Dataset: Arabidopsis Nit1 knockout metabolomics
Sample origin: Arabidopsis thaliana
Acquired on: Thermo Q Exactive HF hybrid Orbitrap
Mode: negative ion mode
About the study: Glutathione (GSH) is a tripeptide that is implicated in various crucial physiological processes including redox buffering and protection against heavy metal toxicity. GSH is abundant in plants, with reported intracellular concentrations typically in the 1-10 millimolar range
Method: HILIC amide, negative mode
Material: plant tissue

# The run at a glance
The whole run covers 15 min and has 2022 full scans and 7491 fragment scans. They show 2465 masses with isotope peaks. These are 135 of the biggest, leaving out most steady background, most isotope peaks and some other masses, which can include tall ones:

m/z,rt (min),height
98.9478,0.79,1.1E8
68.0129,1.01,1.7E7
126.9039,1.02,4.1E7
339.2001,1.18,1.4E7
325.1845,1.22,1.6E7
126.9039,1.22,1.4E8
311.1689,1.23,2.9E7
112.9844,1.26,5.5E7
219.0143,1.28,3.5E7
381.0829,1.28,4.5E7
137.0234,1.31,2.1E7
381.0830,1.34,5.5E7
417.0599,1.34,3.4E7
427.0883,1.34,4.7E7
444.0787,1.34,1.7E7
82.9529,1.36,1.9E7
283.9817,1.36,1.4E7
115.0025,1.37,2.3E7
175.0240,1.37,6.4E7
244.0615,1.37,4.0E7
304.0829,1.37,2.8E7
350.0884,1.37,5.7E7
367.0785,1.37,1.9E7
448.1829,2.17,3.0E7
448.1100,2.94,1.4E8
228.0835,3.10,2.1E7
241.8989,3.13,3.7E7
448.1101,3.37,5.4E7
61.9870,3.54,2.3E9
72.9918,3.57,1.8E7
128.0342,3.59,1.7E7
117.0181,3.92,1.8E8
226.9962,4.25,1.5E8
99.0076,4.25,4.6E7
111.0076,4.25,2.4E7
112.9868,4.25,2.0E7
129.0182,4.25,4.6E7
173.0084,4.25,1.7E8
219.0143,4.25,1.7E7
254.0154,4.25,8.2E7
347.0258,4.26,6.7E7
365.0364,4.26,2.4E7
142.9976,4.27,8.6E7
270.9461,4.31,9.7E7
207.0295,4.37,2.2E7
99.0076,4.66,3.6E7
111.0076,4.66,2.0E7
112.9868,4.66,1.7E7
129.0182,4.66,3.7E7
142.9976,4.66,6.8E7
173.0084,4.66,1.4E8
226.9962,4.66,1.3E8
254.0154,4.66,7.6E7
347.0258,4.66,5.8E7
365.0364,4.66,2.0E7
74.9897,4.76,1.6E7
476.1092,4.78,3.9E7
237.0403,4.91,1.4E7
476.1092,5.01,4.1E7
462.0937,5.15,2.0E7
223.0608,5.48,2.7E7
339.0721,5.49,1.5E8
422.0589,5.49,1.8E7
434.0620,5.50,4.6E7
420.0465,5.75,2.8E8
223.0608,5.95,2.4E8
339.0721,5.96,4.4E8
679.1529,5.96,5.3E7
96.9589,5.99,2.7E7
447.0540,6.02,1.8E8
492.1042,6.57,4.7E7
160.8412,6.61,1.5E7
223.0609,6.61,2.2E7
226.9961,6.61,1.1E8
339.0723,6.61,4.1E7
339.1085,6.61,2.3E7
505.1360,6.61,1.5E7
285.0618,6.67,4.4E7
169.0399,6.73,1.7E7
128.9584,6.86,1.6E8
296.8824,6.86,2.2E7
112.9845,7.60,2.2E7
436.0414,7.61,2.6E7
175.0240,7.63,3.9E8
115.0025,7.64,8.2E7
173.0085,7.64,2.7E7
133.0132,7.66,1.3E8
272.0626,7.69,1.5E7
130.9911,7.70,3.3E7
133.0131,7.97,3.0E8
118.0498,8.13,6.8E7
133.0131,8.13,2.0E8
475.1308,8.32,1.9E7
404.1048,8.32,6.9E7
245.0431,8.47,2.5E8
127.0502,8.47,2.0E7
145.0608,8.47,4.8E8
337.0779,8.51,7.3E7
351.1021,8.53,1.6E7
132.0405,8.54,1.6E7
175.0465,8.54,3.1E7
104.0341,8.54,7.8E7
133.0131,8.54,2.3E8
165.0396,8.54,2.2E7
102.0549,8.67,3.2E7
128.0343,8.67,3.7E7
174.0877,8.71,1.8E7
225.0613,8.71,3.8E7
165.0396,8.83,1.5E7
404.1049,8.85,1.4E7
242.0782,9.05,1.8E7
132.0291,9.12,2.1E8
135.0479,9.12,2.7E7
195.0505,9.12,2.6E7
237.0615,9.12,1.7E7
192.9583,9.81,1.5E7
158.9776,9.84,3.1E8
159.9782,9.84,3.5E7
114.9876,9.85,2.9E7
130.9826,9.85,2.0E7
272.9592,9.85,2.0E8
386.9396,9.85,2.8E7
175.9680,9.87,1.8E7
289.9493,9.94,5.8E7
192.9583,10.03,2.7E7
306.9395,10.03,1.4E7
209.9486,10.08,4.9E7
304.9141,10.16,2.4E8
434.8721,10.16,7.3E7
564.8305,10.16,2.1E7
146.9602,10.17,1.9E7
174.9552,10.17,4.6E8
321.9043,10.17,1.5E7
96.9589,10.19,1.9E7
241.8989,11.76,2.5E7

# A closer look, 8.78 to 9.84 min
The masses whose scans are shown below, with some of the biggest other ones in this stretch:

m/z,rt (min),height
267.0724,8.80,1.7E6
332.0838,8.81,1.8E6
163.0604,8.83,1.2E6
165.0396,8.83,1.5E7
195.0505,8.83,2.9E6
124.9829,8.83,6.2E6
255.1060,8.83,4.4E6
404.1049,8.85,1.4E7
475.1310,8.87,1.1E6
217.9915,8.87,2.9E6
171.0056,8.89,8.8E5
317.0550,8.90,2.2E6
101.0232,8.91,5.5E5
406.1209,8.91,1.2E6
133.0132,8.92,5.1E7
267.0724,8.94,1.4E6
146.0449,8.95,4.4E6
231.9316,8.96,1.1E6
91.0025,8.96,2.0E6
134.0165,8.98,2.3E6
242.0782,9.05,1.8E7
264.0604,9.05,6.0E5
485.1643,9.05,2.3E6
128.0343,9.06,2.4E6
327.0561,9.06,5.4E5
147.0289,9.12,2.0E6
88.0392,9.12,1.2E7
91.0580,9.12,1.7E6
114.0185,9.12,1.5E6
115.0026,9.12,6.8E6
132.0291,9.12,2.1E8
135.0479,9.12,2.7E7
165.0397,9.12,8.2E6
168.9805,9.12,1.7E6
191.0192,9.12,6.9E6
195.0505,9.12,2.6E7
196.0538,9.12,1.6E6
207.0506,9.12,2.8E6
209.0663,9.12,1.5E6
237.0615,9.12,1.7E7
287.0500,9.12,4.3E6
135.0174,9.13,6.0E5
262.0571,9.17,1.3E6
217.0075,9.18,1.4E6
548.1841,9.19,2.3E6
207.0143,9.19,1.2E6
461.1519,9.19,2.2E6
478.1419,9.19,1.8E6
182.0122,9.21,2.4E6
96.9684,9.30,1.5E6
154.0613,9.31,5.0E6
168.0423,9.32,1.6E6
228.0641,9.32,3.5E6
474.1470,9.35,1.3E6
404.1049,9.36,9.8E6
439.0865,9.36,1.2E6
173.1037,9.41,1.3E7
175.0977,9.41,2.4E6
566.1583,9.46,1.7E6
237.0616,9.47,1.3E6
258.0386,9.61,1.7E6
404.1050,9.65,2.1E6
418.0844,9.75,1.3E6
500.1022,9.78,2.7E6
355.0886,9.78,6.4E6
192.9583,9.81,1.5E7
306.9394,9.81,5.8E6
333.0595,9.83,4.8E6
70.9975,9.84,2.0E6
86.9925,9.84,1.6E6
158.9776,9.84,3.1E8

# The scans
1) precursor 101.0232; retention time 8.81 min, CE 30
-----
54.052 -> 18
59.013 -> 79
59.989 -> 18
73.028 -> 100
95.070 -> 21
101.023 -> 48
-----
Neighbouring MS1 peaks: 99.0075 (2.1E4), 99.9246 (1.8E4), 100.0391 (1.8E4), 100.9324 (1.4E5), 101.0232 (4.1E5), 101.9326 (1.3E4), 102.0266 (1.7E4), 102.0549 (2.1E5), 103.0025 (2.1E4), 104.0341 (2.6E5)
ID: Precursor loses CO to 73.028, C2H2O to 59.013. No formula scored well. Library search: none.

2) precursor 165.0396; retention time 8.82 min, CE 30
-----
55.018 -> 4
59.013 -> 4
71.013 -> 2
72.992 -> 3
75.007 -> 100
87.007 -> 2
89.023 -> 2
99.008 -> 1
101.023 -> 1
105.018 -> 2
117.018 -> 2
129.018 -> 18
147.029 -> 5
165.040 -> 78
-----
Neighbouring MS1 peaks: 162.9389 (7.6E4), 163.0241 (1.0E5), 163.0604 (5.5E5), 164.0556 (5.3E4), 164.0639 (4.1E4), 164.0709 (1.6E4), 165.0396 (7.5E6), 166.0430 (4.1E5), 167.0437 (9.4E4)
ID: Likely Xylonic acid, O=C(O)C(O)C(O)C(O)CO (C5H10O6, [M-H]-).
Chance of each structure for C5H10O6 [M-H]-: Xylonic acid, O=C(O)C(O)C(O)C(O)CO 0.79; none of these 0.21
Annotated peaks: 55.018 C3H3O-; 75.007 C2H3O3-; 129.018 C5H5O4-; 147.029 C5H7O5-; 165.040 C5H9O6- precursor

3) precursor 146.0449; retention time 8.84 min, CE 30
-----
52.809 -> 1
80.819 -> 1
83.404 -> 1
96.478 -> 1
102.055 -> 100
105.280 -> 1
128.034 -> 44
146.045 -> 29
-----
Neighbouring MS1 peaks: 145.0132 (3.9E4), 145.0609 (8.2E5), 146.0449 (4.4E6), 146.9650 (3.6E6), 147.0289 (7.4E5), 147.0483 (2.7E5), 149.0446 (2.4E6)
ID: C5H9NO4, seen as [M-H]-; assigned to glutamic acid, NC(CCC(=O)O)C(=O)O.
Chance of each structure for C5H9NO4 [M-H]-: glutamic acid, NC(CCC(=O)O)C(=O)O 0.96; none of these 0.04
Annotated peaks: 102.055 C4H8NO2-; 128.034 C5H6NO3-; 146.045 C5H8NO4- precursor

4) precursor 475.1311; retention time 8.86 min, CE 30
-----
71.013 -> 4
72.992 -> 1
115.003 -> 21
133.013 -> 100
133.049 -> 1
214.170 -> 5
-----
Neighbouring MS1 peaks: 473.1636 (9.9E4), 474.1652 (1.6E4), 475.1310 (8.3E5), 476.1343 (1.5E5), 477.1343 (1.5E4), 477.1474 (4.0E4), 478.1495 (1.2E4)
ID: Tentative composition C16H27O16-.
Annotated peaks: 71.013 C3H3O2-; 115.003 C4H3O4-; 133.013 C4H5O5-

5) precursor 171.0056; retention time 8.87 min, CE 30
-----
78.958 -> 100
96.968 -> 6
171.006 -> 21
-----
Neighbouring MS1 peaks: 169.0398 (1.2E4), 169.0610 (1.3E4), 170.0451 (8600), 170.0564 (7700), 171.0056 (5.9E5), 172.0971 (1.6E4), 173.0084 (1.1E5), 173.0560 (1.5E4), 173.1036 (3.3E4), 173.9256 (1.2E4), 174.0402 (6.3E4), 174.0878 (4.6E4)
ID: Tentatively Glycerol 3-phosphate, O=P(O)(O)OCC(O)CO (C3H9O6P, [M-H]-).
Chance of each structure for C3H9O6P [M-H]-: Glycerol 3-phosphate, O=P(O)(O)OCC(O)CO 0.53; Glycerol 2-phosphate, O=P(O)(O)OC(CO)CO 0.23; none of these 0.24
Annotated peaks: 78.958 O3P-; 96.968 H2O4P-; 171.006 C3H8O6P- precursor

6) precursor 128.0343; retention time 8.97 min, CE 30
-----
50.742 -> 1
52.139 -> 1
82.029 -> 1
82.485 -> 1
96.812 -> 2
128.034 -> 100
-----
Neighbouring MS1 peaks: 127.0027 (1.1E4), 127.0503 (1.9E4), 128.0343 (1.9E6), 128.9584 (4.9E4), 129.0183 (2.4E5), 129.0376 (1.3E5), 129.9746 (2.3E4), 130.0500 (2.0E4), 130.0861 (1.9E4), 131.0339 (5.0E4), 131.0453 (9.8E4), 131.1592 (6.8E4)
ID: Tentative composition C5H6NO3-. This scan alone may not settle the call.

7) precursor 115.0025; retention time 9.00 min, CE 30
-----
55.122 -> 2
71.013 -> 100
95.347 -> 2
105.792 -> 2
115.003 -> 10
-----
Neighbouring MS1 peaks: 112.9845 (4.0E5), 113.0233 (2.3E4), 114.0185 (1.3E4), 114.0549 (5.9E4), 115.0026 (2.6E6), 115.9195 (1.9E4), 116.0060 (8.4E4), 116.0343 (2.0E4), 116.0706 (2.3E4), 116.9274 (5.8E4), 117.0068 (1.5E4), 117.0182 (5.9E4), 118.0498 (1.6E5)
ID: Ion C4H3O4-, likely [M-H]- of C4H4O4; structure open. This scan alone may not settle the call.
Chance of each structure for C4H4O4 [M-H]-: Fumaric acid, O=C(O)C=CC(=O)O 0.33; 3-hydroxy-4-oxobut-2-enoic acid, O=CC(O)=CC(=O)O 0.03; 2-methyl-3-oxooxirane-2-carboxylic acid, CC1(C(=O)O)OC1=O 0.03; none of these 0.61
Annotated peaks: 71.013 C3H3O2-; 115.003 C4H3O4- precursor

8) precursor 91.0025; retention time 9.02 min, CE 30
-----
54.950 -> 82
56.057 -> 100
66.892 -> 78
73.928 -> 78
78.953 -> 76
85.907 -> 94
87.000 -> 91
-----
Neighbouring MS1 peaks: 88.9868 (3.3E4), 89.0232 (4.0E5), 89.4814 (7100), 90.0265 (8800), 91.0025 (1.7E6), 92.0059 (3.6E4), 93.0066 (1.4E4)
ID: Likely inorganic or metal-containing ion.

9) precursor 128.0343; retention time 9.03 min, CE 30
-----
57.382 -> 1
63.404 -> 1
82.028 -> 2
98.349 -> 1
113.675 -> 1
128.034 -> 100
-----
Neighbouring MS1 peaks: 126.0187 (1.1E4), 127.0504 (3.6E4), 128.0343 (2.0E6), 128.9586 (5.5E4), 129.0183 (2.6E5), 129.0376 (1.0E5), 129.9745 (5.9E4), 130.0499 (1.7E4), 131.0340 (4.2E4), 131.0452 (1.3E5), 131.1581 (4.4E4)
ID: Tentative composition C5H6NO3-. This scan alone may not settle the call.

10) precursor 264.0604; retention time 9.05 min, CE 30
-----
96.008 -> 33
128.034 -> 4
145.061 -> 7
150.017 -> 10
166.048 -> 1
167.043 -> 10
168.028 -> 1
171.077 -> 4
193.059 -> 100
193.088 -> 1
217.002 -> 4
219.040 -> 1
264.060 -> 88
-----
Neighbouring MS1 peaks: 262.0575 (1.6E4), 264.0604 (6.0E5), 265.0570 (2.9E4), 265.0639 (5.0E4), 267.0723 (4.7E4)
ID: Likely gamma-Glutamyl-beta-cyanoalanine, N#CCC(NC(=O)CCC(N)C(=O)O)C(=O)O (C9H13N3O5, [M+Na-2H]-). Another ion of the same compound would help confirm this.
Annotated peaks: 96.008 C4H2NO2-; 150.017 C5H5NNaO3-; 264.060 C9H11N3NaO5- precursor

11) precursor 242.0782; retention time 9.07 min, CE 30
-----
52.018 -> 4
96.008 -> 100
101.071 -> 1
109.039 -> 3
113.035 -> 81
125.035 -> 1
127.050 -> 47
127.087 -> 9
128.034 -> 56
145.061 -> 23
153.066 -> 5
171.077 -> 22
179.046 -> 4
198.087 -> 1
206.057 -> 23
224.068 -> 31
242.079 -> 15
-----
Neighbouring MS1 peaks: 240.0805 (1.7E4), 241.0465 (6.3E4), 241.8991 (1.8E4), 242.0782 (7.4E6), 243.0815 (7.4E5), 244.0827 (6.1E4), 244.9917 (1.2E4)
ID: Comes out with scan 10, and together they fit one molecule, C9H13N3O5, as [M+Na-2H]- there and [M-H]- here. Likely gamma-Glutamyl-beta-cyanoalanine, N#CCC(NC(=O)CCC(N)C(=O)O)C(=O)O (C9H13N3O5, [M-H]-). Likely class: Carboxylic acids and derivatives.
Chance of each structure for C9H13N3O5 [M-H]-: gamma-Glutamyl-beta-cyanoalanine, N#CCC(NC(=O)CCC(N)C(=O)O)C(=O)O 0.81; none of these 0.19
Annotated peaks: 52.018 C3H2N-; 96.008 C4H2NO2-; 113.035 C4H5N2O2- from *NC(CC#N)C(=O)O; 127.050 C5H7N2O2-; 127.087 C6H11N2O-; 128.034 C5H6NO3- from *C(=O)CCC(N)C(=O)O; 145.061 C5H9N2O3-; 153.066 C7H9N2O2-; 171.077 C7H11N2O3-; 206.057 C9H8N3O3-; 224.068 C9H10N3O4-; 242.079 C9H12N3O5- precursor

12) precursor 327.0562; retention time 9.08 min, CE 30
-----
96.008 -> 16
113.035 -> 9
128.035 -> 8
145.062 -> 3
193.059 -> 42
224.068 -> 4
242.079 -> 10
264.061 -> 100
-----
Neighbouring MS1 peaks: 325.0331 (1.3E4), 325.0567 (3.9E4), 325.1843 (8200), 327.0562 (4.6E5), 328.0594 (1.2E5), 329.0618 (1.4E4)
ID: Formula candidates: C15H11N4O3S-, score 0.68. If right, neutral C15H12N4O3S, [M-H]-. If C15H11N4O3S-: peaks explained: 128.035 C5H6NO3-, 113.035 C4H5N2O2-, 96.008 C4H2NO2-. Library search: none.

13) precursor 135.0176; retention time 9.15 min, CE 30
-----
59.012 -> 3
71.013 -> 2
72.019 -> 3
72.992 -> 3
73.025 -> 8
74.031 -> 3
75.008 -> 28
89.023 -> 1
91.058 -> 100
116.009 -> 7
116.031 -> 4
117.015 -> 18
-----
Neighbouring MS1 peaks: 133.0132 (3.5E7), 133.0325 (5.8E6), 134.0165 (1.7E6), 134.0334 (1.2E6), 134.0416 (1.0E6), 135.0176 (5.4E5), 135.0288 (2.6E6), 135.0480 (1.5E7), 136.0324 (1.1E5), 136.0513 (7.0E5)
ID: Tentative composition C4H4N2NaO2-. Another ion of the same compound would help confirm this. Much of the strong signal is not assigned to this ion. The spectrum may be mixed.

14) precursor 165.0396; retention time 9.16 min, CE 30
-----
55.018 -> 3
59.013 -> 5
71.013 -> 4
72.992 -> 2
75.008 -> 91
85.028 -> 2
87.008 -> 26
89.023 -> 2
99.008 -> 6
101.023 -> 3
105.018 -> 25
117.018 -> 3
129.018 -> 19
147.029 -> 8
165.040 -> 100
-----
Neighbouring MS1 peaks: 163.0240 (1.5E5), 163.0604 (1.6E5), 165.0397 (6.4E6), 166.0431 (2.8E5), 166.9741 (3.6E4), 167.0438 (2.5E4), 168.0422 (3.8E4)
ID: The ion is C5H9O6-.
Annotated peaks: 59.013 C2H3O2-; 71.013 C3H3O2-; 75.008 C2H3O3-; 87.008 C3H3O3-; 99.008 C4H3O3-; 105.018 C3H5O4-; 129.018 C5H5O4-; 147.029 C5H7O5-; 165.040 C5H9O6- precursor

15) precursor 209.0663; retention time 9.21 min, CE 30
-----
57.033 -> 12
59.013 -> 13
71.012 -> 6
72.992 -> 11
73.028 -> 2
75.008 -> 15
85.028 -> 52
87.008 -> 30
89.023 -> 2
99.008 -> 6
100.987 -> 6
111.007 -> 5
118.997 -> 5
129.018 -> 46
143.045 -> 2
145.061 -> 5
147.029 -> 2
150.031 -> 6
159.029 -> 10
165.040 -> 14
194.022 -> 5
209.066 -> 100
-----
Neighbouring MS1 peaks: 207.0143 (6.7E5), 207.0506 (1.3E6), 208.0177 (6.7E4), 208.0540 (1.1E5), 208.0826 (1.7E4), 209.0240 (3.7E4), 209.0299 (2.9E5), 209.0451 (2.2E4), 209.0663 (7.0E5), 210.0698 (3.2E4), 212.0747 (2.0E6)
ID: The ion is C7H13O7-.
Annotated peaks: 57.033 C3H5O-; 59.013 C2H3O2-; 71.012 C3H3O2-; 72.992 C2HO3-; 75.008 C2H3O3-; 85.028 C4H5O2-; 87.008 C3H3O3-; 89.023 C3H5O3-; 99.008 C4H3O3-; 100.987 C3HO4-; 111.007 C5H3O3-; 118.997 C3H3O5-; 129.018 C5H5O4-; 159.029 C6H7O5-; 165.040 C5H9O6-; 209.066 C7H13O7- precursor

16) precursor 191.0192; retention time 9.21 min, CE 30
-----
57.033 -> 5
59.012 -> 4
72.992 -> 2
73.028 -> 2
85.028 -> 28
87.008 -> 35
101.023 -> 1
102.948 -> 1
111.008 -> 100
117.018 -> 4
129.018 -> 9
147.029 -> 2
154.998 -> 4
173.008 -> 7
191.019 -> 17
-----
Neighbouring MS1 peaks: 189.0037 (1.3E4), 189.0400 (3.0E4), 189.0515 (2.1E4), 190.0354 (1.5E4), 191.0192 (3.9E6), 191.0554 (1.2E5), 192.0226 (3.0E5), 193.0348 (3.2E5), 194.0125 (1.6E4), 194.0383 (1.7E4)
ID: C6H8O7, seen as [M-H]-. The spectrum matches Citric acid, O=C(O)CC(O)(CC(=O)O)C(=O)O (MSI level 2).
Annotated peaks: 57.033 C3H5O-; 85.028 C4H5O2-; 87.008 C3H3O3-; 101.023 C4H5O3-; 111.008 C5H3O3-; 129.018 C5H5O4-; 147.029 C5H7O5-; 173.008 C6H5O6-; 191.019 C6H7O7- precursor

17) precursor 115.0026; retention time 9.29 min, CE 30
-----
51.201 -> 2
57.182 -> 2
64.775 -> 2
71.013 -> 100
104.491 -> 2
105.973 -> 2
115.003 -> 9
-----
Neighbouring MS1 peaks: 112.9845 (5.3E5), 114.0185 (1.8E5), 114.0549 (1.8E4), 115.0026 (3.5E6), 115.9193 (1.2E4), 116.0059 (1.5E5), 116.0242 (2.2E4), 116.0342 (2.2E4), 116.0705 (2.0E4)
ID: Ion C4H3O4-, likely [M-H]- of C4H4O4; structure open. This scan alone may not settle the call.
Annotated peaks: 71.013 C3H3O2-; 115.003 C4H3O4- precursor

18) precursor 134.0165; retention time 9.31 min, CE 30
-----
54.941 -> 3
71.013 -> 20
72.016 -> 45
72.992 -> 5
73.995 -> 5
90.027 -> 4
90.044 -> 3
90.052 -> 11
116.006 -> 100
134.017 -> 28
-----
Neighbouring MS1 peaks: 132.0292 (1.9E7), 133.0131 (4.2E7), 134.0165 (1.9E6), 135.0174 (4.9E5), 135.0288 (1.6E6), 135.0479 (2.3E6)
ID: Tentative composition C4H5O5-. What was isolated is the M+1 isotope of that ion.

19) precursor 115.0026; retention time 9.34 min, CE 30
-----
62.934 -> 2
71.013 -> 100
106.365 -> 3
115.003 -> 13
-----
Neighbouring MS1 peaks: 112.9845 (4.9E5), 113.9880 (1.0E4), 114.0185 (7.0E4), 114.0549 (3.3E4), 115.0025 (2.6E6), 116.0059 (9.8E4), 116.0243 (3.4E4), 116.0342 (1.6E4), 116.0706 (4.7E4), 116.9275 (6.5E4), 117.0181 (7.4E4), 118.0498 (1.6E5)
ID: Ion C4H3O4-, likely [M-H]- of C4H4O4; structure open. This scan alone may not settle the call.
Chance of each structure for C4H4O4 [M-H]-: Fumaric acid, O=C(O)C=CC(=O)O 0.31; 2-oxooxetane-3-carboxylic acid, O=C(O)C1COC1=O 0.05; 3-hydroxy-4-oxobut-2-enoic acid, O=CC(O)=CC(=O)O 0.03; none of these 0.61
Annotated peaks: 71.013 C3H3O2-; 115.003 C4H3O4- precursor

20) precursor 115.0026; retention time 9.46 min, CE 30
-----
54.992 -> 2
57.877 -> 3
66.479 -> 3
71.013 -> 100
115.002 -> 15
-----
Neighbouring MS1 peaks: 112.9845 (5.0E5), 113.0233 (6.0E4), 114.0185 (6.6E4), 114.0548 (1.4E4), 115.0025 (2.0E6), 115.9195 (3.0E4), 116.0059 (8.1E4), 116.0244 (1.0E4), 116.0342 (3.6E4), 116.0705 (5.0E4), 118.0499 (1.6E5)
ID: Ion C4H3O4-, likely [M-H]- of C4H4O4; structure open. This scan alone may not settle the call.
Chance of each structure for C4H4O4 [M-H]-: Fumaric acid, O=C(O)C=CC(=O)O 0.33; 3-hydroxy-4-oxobut-2-enoic acid, O=CC(O)=CC(=O)O 0.03; none of these 0.64
Annotated peaks: 71.013 C3H3O2-; 115.002 C4H3O4- precursor

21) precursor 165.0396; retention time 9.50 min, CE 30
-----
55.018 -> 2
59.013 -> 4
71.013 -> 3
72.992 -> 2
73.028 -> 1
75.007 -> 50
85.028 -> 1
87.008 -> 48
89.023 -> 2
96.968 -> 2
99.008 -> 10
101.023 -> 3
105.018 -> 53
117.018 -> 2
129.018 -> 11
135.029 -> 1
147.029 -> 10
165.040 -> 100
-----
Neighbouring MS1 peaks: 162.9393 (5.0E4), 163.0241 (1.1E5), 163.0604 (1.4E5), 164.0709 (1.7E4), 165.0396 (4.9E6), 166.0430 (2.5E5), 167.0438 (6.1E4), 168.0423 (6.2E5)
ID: The ion is C5H9O6-.
Annotated peaks: 59.013 C2H3O2-; 71.013 C3H3O2-; 75.007 C2H3O3-; 87.008 C3H3O3-; 99.008 C4H3O3-; 101.023 C4H5O3-; 105.018 C3H5O4-; 117.018 C4H5O4-; 129.018 C5H5O4-; 147.029 C5H7O5-; 165.040 C5H9O6- precursor

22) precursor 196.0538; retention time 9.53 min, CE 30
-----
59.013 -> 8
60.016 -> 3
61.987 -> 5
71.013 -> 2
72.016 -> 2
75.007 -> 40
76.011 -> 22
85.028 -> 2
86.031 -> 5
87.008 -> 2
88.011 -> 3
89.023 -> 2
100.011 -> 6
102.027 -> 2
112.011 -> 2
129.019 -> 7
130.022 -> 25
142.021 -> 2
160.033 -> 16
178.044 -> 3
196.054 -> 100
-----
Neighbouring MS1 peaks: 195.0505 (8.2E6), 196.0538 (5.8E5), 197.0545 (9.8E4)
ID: The ion is C6H11O7-. What was isolated is the M+1 isotope of that ion.

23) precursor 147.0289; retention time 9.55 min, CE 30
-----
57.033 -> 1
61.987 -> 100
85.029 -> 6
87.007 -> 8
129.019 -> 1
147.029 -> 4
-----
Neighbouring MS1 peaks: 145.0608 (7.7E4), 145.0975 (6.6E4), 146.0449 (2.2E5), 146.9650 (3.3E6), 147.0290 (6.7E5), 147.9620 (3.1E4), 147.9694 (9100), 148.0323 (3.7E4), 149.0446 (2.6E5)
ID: The ion is C5H7O5-. Much of the strong signal is not assigned to this ion. The spectrum may be mixed.

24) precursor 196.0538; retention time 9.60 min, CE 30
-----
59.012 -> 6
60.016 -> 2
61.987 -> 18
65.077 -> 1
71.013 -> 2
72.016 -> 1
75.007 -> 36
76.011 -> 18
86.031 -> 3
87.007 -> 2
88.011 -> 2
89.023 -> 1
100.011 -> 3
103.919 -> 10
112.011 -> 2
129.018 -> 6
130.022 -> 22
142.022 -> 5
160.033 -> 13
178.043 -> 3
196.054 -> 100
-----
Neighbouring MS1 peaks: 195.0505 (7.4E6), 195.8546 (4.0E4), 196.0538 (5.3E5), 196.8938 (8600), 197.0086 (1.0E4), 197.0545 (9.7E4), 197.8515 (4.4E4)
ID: The ion is C6H11O7-. What was isolated is the M+1 isotope of that ion.

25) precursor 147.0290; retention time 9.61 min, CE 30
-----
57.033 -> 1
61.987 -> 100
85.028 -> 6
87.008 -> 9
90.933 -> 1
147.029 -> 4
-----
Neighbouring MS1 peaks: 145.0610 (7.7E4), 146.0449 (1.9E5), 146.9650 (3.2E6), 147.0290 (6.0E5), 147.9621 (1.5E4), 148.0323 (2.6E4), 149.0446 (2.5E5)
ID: The ion is C5H7O5-. Much of the strong signal is not assigned to this ion. The spectrum may be mixed.

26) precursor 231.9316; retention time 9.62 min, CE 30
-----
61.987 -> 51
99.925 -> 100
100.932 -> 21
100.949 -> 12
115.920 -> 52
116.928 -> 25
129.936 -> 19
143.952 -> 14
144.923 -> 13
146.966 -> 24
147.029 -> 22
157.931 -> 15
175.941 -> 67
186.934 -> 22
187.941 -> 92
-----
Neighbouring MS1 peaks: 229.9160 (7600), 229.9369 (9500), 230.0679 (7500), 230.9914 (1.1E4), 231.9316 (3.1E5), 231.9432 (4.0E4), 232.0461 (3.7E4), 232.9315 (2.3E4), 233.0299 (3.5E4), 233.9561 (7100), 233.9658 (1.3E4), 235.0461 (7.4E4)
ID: Likely inorganic or metal-containing ion.

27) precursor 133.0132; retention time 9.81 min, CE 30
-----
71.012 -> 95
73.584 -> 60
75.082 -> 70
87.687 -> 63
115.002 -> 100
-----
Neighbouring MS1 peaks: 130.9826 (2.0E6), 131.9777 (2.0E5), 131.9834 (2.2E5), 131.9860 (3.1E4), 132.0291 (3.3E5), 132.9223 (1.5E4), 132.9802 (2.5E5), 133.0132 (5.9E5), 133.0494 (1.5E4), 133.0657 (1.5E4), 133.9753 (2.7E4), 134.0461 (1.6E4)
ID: Tentative composition C4H5O5-. May be an in-source fragment.
Annotated peaks: 71.012 C3H3O2-; 115.002 C4H3O4-

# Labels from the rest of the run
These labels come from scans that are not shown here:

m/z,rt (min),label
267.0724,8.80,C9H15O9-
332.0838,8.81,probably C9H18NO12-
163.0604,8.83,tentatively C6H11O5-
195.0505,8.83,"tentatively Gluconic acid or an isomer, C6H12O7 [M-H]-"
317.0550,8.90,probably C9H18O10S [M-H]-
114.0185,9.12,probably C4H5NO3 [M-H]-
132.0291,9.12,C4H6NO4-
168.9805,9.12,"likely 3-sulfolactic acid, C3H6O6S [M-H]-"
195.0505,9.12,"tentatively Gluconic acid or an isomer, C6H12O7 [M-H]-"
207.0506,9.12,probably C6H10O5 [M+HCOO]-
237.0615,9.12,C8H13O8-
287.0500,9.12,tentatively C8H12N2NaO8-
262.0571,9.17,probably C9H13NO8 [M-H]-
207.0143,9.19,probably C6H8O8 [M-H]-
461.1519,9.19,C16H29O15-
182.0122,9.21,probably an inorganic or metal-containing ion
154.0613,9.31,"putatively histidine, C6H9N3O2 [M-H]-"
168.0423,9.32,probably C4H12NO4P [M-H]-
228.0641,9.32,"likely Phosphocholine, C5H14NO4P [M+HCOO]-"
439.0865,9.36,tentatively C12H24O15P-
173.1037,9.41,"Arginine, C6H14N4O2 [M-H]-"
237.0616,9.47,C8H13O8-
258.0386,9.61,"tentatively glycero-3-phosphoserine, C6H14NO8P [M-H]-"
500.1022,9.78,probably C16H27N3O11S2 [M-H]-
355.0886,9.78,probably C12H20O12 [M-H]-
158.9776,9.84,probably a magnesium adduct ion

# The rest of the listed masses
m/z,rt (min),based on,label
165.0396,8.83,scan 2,"likely Xylonic acid, C5H10O6 [M-H]-"
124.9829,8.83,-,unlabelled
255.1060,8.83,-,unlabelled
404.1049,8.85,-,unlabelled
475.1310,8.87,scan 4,tentatively C16H27O16-
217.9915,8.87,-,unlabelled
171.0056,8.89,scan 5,"tentatively Glycerol 3-phosphate, C3H9O6P [M-H]-"
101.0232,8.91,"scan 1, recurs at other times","unlabelled (perhaps background, or a peak's tail)"
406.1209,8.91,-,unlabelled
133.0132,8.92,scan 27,tentatively C4H5O5-
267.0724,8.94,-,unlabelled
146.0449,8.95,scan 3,"glutamic acid, C5H9NO4 [M-H]-"
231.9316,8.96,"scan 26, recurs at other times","probably an inorganic or metal-containing ion (perhaps background, or a peak's tail)"
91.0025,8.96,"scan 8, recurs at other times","probably an inorganic or metal-containing ion (perhaps background, or a peak's tail)"
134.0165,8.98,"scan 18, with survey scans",probably an isotope peak of 133.0132
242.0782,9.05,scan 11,"likely gamma-Glutamyl-beta-cyanoalanine, C9H13N3O5 [M-H]-"
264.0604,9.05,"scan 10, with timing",probably [M+Na-2H]- of the molecule that gives 242.0782 (likely gamma-Glutamyl-beta-cyanoalanine)
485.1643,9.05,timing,probably [2M-H]- of the molecule that gives 242.0782 (likely gamma-Glutamyl-beta-cyanoalanine)
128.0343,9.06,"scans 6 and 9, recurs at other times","tentatively C5H6NO3- (perhaps background, or a peak's tail)"
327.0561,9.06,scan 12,unlabelled
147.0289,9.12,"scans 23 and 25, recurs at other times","probably C5H7O5- (the spectrum may be mixed) (perhaps background, or a peak's tail)"
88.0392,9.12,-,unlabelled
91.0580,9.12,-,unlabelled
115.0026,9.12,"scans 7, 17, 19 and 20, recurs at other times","probably C4H4O4 [M-H]- (perhaps background, or a peak's tail)"
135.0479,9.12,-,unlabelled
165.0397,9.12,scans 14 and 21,C5H9O6-
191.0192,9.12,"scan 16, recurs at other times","putatively Citric acid, C6H8O7 [M-H]- (perhaps background, or a peak's tail)"
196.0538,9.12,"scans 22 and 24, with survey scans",probably an isotope peak of 195.0505
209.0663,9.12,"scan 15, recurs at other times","C7H13O7- (perhaps background, or a peak's tail)"
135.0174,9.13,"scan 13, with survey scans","probably an isotope peak of 133.0132, and not the ion that its scan alone suggests"
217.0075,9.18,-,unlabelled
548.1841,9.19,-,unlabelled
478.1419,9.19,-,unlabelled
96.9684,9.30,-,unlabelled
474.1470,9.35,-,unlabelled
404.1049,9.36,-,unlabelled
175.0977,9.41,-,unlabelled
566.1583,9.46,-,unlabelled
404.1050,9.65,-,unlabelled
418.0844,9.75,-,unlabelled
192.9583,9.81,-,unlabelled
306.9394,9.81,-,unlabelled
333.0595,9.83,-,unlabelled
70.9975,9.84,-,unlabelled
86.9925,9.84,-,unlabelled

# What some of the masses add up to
- At 9.05 min, 3 masses probably come from one molecule, likely gamma-Glutamyl-beta-cyanoalanine (C9H13N3O5): 242.0782 [M-H]-, 264.0604 [M+Na-2H]- and 485.1643 [2M-H]-.